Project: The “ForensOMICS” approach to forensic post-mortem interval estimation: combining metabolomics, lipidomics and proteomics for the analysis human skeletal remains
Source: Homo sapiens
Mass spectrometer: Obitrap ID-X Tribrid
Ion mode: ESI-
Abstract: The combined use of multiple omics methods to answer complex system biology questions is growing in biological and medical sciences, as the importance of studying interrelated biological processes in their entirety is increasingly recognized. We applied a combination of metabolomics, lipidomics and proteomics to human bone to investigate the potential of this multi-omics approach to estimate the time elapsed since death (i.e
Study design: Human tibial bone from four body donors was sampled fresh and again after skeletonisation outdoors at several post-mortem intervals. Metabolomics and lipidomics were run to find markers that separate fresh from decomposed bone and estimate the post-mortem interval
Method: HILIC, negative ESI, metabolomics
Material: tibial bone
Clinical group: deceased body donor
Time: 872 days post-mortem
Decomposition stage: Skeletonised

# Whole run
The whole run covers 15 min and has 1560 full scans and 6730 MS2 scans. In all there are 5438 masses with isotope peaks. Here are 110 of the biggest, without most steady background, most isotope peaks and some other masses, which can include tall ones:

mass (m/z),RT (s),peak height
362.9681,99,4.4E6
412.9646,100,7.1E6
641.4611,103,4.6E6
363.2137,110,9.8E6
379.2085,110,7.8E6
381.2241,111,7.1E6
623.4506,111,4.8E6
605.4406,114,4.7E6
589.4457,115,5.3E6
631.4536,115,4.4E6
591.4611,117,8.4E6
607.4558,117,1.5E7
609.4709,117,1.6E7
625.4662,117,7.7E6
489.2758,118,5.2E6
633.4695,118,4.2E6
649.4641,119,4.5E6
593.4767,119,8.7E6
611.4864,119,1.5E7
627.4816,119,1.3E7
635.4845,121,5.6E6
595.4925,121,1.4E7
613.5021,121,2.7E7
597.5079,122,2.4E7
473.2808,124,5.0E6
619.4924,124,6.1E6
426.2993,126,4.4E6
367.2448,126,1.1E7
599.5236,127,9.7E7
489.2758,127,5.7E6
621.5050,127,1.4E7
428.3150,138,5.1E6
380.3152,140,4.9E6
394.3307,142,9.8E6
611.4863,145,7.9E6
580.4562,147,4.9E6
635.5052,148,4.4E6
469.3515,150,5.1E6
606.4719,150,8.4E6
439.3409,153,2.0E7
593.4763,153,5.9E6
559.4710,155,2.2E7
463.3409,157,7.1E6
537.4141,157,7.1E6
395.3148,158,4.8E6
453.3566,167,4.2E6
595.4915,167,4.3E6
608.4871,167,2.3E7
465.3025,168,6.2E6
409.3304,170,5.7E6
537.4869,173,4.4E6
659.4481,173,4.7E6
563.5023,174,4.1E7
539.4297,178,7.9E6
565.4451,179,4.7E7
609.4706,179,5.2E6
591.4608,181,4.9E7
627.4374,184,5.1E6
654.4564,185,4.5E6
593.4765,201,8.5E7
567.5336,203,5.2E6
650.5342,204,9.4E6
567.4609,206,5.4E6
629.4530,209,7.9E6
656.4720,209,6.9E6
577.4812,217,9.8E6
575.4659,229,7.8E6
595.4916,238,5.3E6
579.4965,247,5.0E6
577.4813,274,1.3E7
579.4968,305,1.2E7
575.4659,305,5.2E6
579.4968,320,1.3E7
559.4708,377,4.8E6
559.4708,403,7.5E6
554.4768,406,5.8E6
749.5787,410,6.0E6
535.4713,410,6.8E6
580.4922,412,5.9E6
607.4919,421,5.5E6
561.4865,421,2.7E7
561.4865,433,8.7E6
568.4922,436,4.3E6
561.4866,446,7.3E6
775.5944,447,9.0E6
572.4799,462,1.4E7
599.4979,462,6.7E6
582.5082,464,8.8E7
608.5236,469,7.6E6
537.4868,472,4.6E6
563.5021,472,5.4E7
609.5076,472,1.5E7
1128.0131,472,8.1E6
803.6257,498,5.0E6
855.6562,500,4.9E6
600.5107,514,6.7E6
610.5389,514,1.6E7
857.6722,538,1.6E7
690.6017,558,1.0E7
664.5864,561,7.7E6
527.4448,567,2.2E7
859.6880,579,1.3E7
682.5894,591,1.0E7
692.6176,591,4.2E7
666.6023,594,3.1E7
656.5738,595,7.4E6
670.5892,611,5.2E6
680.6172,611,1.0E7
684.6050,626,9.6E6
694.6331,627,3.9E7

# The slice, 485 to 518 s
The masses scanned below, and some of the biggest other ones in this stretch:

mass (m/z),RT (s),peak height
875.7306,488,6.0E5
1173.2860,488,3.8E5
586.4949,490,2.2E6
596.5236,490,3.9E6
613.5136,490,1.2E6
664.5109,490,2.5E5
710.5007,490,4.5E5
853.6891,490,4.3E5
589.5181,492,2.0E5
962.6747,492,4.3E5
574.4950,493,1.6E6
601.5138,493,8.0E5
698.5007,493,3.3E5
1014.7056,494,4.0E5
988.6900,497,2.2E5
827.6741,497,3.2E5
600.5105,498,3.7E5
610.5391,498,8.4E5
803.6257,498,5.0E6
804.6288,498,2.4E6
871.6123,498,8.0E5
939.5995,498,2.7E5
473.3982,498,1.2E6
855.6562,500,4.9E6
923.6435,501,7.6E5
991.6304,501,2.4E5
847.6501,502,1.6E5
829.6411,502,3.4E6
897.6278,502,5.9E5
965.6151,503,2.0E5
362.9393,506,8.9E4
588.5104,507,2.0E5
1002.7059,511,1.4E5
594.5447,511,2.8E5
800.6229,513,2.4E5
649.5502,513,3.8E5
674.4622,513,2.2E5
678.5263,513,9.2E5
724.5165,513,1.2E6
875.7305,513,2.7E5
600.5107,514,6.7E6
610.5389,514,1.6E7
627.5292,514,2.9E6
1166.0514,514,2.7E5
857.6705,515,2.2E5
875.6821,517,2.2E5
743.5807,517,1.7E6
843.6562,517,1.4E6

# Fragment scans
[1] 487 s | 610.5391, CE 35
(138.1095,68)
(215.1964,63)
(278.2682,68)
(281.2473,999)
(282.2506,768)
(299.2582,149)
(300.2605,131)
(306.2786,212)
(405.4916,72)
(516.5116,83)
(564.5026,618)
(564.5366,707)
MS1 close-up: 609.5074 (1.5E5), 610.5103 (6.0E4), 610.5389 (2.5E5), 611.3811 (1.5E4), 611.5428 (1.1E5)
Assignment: Ion formula C37H72NO5-; adduct and structure open. (p = 1.00). Class: Sphingolipids.
Annotated peaks:
- 281.2473: C18H33O2-
- 299.2582: C18H35O3-
- 306.2786: C20H36NO-
- 516.5116: C35H66NO- loss of C2H6O4
- 564.5026: C35H66NO4- loss of C2H6O
- 564.5366: C36H70NO3- loss of CH2O2

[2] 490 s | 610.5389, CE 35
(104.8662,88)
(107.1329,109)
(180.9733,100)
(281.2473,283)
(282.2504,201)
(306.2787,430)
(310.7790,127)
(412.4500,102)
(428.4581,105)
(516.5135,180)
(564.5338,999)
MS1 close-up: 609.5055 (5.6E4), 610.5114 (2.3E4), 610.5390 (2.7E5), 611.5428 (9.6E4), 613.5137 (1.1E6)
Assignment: Ion formula C37H72NO5-; adduct and structure open. (p = 1.00). Class: Sphingolipids.
Annotated peaks:
- 281.2473: C18H33O2-
- 306.2787: C20H36NO-
- 412.4500: C27H58NO- loss of C10H14O4
- 516.5135: C35H66NO- loss of C2H6O4
- 564.5338: C36H70NO3- loss of CH2O2

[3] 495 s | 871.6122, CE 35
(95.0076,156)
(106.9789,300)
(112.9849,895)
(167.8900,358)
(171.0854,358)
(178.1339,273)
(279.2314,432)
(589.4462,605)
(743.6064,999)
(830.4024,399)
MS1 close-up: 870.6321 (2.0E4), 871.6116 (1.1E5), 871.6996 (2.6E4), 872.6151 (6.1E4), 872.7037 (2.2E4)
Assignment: Ion formula C45H89N2NaO10P-; adduct and structure open. Another ion of the same compound would help confirm this. (p = 0.96).
Annotated peaks:
- 112.9849: C2H2NaO4-

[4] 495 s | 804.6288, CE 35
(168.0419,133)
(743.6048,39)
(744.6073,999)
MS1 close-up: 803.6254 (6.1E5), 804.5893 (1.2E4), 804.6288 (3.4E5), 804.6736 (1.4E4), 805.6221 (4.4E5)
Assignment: Lipid SM 38:1;O2 (C43H87N2O6P, [M+HCOO]-); chains and positions are not fixed. What was isolated is the M+1 isotope of that ion. (p = 0.90)

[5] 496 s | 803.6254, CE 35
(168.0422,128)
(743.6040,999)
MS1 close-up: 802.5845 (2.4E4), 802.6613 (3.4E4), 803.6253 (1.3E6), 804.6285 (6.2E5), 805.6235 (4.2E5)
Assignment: Lipid SM 38:1;O2 (C43H87N2O6P, [M+HCOO]-); chains and positions are not fixed. (p = 0.99).
Annotated peaks:
- 168.0422: C4H11NO4P-
- 743.6040: C42H84N2O6P- loss of C2H4O2

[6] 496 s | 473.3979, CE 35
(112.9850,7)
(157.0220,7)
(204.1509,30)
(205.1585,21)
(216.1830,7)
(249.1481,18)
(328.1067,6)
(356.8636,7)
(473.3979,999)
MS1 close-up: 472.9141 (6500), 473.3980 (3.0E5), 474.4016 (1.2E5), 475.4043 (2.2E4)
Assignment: Ion C31H53O3-, likely [M-H]- of C31H54O3; structure open. (p = 0.93). Class: Benzene and substituted derivatives.
Structure candidates for C31H54O3 [M-H]-, most likely first:
- hexadecyl 3,5-ditert-butyl-4-hydroxybenzoate, CCCCCCCCCCCCCCCCOC(=O)c1cc(C(C)(C)C)c(O)c(C(C)(C)C)c1, p=0.31
- none of these, p=0.69
Annotated peaks:
- 205.1585: C14H21O-
- 249.1481: C15H21O3-
- 473.3979: C31H53O3- (precursor)

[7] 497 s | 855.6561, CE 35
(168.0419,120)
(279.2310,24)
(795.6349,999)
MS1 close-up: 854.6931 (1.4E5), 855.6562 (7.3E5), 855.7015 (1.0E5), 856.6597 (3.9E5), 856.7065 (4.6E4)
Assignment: Ion C48H92N2O8P-, likely [M+HCOO]- of C47H91N2O6P; structure open. (p = 0.99). Class: Sphingolipids.
Annotated peaks:
- 168.0419: C4H11NO4P-
- 795.6349: C46H88N2O6P- loss of C2H4O2

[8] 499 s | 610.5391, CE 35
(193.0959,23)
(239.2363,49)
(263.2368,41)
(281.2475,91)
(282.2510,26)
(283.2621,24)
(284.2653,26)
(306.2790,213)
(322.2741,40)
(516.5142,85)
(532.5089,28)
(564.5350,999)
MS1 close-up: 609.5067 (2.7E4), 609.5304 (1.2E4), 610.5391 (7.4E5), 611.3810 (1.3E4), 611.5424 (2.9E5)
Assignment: Ion formula C37H72NO5-; adduct and structure open. (p = 1.00). Class: Sphingolipids.
Annotated peaks:
- 239.2363: C16H31O-
- 263.2368: C18H31O-
- 281.2475: C18H33O2-
- 306.2790: C20H36NO-
- 322.2741: C20H36NO2-
- 516.5142: C35H66NO- loss of C2H6O4
- 564.5350: C36H70NO3- loss of CH2O2

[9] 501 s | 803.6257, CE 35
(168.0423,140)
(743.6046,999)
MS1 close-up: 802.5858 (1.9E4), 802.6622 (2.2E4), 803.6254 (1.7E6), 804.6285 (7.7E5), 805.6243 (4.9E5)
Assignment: Lipid SM 38:1;O2 (C43H87N2O6P, [M+HCOO]-); chains and positions are not fixed. (p = 0.99).
Annotated peaks:
- 168.0423: C4H11NO4P-
- 743.6046: C42H84N2O6P- loss of C2H4O2

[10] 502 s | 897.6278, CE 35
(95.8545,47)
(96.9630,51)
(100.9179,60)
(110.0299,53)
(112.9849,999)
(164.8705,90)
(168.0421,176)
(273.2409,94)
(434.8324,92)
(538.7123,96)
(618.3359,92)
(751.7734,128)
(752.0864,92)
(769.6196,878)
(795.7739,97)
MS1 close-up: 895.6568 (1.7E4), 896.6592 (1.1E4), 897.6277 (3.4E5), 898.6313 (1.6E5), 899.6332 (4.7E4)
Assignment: Ion formula C47H91N2NaO10P-; adduct and structure open. Another ion of the same compound would help confirm this. (p = 0.90).
Annotated peaks:
- 112.9849: C2H2NaO4-
- 273.2409: C16H33O3-

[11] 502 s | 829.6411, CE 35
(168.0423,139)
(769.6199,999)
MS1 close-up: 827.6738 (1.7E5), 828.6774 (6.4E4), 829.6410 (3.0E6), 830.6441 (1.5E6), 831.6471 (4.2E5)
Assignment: Lipid SM 40:2;O2 (C45H89N2O6P, [M+HCOO]-); chains and positions are not fixed. (p = 0.91).
Annotated peaks:
- 168.0423: C4H11NO4P-
- 769.6199: C44H86N2O6P- loss of C2H4O2

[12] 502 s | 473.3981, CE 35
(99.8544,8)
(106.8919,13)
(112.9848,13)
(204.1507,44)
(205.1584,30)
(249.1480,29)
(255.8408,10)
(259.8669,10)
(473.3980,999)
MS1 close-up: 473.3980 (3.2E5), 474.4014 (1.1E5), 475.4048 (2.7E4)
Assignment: Ion C31H53O3-, likely [M-H]- of C31H54O3; structure open. (p = 0.94). Class: Benzene and substituted derivatives.
Structure candidates for C31H54O3 [M-H]-, most likely first:
- hexadecyl 3,5-ditert-butyl-4-hydroxybenzoate, CCCCCCCCCCCCCCCCOC(=O)c1cc(C(C)(C)C)c(O)c(C(C)(C)C)c1, p=0.31
- none of these, p=0.69
Annotated peaks:
- 205.1584: C14H21O-
- 249.1480: C15H21O3-
- 473.3980: C31H53O3- (precursor)

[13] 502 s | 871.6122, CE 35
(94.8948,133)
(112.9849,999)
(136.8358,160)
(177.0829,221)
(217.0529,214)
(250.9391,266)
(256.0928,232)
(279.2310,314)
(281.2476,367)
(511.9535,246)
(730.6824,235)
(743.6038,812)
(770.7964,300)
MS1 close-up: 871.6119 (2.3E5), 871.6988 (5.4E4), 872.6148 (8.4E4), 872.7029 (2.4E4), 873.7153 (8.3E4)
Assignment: Elutes with scan 5, and the two masses fit one molecule, C43H87N2O6P, as [M+HCOO]- there and [M+HCOO+HCOONa]- here. That would make the ion C45H89N2NaO10P-.
Annotated peaks:
- 112.9849: C2H2NaO4-

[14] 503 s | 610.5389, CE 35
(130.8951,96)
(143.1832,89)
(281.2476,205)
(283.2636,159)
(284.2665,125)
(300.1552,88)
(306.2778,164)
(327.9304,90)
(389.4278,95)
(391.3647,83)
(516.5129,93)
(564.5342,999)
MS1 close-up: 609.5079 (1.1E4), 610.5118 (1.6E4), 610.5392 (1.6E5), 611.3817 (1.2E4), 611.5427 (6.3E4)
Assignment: Ion formula C37H72NO5-; adduct and structure open. (p = 1.00). Class: Sphingolipids.
Annotated peaks:
- 281.2476: C18H33O2-
- 283.2636: C18H35O2-
- 306.2778: C20H36NO-
- 516.5129: C35H66NO- loss of C2H6O4
- 564.5342: C36H70NO3- loss of CH2O2

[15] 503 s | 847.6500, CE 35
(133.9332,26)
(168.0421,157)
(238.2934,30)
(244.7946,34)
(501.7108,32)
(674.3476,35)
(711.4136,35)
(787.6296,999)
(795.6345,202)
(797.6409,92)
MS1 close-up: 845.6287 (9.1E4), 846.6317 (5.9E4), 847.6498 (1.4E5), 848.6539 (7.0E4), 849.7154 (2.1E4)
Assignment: Best ion formula, uncertain: C46H92N2O9P-. Another ion of the same compound would help confirm this. (p = 0.53).
Annotated peaks:
- 168.0421: C4H11NO4P-
- 787.6296: C44H88N2O7P- loss of C2H4O2
- 797.6409: C42H90N2O9P- loss of C4H2

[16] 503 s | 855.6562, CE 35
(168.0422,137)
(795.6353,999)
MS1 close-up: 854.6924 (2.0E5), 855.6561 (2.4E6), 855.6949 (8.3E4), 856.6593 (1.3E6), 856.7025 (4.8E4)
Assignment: Ion C48H92N2O8P-, likely [M+HCOO]- of C47H91N2O6P; structure open. (p = 0.99). Class: Sphingolipids.
Annotated peaks:
- 168.0422: C4H11NO4P-
- 795.6353: C46H88N2O6P- loss of C2H4O2

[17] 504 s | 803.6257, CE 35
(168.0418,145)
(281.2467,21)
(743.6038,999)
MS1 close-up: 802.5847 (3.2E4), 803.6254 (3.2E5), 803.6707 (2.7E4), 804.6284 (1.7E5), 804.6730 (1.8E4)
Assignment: sphingomyelin; SM 38:1;O2; C43H87N2O6P; [M+HCOO]-.
Annotated peaks:
- 168.0418: C4H11NO4P-
- 743.6038: C42H84N2O6P- loss of C2H4O2

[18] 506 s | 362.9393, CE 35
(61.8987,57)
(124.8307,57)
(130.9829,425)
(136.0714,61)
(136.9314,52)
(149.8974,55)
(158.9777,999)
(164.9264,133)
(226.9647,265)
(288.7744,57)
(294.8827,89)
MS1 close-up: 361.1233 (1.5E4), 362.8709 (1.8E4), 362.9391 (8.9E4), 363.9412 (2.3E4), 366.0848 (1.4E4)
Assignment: Likely inorganic or metal-containing ion. (p = 0.80)

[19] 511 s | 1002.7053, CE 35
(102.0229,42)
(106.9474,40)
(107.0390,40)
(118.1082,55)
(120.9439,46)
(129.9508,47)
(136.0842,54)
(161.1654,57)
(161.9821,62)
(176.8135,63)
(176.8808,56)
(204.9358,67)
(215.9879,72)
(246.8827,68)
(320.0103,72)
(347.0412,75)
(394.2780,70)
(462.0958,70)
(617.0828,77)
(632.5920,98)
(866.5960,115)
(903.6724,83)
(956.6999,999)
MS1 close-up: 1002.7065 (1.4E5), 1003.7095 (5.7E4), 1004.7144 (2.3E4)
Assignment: Precursor loses CH2O2 to 956.6999.

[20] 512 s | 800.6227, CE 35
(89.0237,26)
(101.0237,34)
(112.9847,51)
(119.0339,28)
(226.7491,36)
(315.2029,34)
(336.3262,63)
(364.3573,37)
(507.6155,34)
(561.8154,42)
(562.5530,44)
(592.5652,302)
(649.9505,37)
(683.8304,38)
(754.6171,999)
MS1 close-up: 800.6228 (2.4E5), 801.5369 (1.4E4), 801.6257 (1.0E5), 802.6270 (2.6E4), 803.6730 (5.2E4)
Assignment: Ion formula C45H86NO10-; adduct and structure open. (p = 1.00). Class: Sphingolipids.
Annotated peaks:
- 336.3262: C22H42NO-
- 562.5530: C37H72NO2-
- 592.5652: C38H74NO3-
- 754.6171: C44H84NO8- loss of CH2O2

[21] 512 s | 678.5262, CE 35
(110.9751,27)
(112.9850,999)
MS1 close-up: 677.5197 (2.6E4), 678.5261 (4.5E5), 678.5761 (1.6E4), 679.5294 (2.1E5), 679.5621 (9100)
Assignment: Ion formula C38H73NNaO7-; adduct and structure open. Another ion of the same compound would help confirm this. (p = 0.98).
Annotated peaks:
- 112.9850: C2H2NaO4-

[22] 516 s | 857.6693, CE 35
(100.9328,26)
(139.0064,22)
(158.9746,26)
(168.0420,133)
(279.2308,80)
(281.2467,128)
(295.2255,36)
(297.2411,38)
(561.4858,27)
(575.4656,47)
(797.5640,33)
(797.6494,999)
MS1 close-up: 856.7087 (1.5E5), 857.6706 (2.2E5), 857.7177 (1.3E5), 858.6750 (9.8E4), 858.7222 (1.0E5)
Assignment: sphingomyelin; SM 42:2;O2; C47H93N2O6P; [M+HCOO]-.
Annotated peaks:
- 168.0420: C4H11NO4P-
- 279.2308: C18H31O2-
- 281.2467: C18H33O2-
- 797.6494: C46H90N2O6P- loss of C2H4O2

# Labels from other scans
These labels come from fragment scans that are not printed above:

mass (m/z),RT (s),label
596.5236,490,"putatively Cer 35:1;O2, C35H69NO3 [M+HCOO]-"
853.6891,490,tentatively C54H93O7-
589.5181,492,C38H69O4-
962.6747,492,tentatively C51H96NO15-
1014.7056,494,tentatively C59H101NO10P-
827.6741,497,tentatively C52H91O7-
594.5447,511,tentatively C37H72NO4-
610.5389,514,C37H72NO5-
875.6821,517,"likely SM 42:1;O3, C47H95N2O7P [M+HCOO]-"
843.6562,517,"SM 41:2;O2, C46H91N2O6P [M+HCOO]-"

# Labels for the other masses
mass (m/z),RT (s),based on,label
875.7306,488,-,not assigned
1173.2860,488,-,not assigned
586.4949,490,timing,probably [M+Cl]- of the molecule that gives 596.5236 (putatively Cer 35:1;O2)
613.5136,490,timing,probably [M+NO3]- of the molecule that gives 596.5236 (putatively Cer 35:1;O2)
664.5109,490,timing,probably [M+HCOO+HCOONa]- of the molecule that gives 596.5236 (putatively Cer 35:1;O2)
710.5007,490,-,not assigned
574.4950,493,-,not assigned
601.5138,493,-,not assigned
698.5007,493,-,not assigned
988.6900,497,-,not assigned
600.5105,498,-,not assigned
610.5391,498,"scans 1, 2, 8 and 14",C37H72NO5-
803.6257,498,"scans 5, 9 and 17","SM 38:1;O2, C43H87N2O6P [M+HCOO]-"
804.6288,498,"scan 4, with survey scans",probably an isotope peak of 803.6257
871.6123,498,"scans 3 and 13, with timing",probably [M+HCOO+HCOONa]- of the molecule that gives 803.6257 (SM 38:1;O2)
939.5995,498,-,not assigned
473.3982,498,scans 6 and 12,probably C31H54O3 [M-H]-
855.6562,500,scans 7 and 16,probably C47H91N2O6P [M+HCOO]-
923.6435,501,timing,probably [M+HCOO+HCOONa]- of the molecule that gives 855.6562 (C47H91N2O6P)
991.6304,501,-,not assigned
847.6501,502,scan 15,tentatively C46H92N2O9P-
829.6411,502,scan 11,"SM 40:2;O2, C45H89N2O6P [M+HCOO]-"
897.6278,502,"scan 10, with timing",probably [M+HCOO+HCOONa]- of the molecule that gives 829.6411 (SM 40:2;O2)
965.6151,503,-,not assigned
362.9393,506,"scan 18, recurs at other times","probably an inorganic or metal-containing ion (perhaps background, or a peak's tail)"
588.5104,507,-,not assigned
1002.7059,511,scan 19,not assigned
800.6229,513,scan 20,C45H86NO10-
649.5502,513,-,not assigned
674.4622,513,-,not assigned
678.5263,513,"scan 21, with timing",probably [M+HCOO+HCOONa]- of the molecule that gives 610.5389 (C36H71NO3)
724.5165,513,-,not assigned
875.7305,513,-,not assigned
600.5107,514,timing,probably [M+Cl]- of the molecule that gives 610.5389 (C36H71NO3)
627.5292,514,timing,probably [M+NO3]- of the molecule that gives 610.5389 (C36H71NO3)
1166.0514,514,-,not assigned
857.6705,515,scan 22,"SM 42:2;O2, C47H93N2O6P [M+HCOO]-"
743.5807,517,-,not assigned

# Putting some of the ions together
- At 490 s, 4 masses probably come from one molecule, putatively Cer 35:1;O2 (C35H69NO3): 596.5236 [M+HCOO]-, 586.4949 [M+Cl]-, 613.5136 [M+NO3]- and 664.5109 [M+HCOO+HCOONa]-.
- At 498 s, 2 masses probably come from one molecule, SM 38:1;O2 (C43H87N2O6P): 803.6257 [M+HCOO]- and 871.6123 [M+HCOO+HCOONa]-.
- At 500 s, 2 masses probably come from one molecule, C47H91N2O6P: 855.6562 [M+HCOO]- and 923.6435 [M+HCOO+HCOONa]-.
- At 502 s, 2 masses probably come from one molecule, SM 40:2;O2 (C45H89N2O6P): 829.6411 [M+HCOO]- and 897.6278 [M+HCOO+HCOONa]-.
- At 514 s, 4 masses probably come from one molecule, C36H71NO3: 610.5389 [M+HCOO]-, 600.5107 [M+Cl]-, 627.5292 [M+NO3]- and 678.5263 [M+HCOO+HCOONa]-.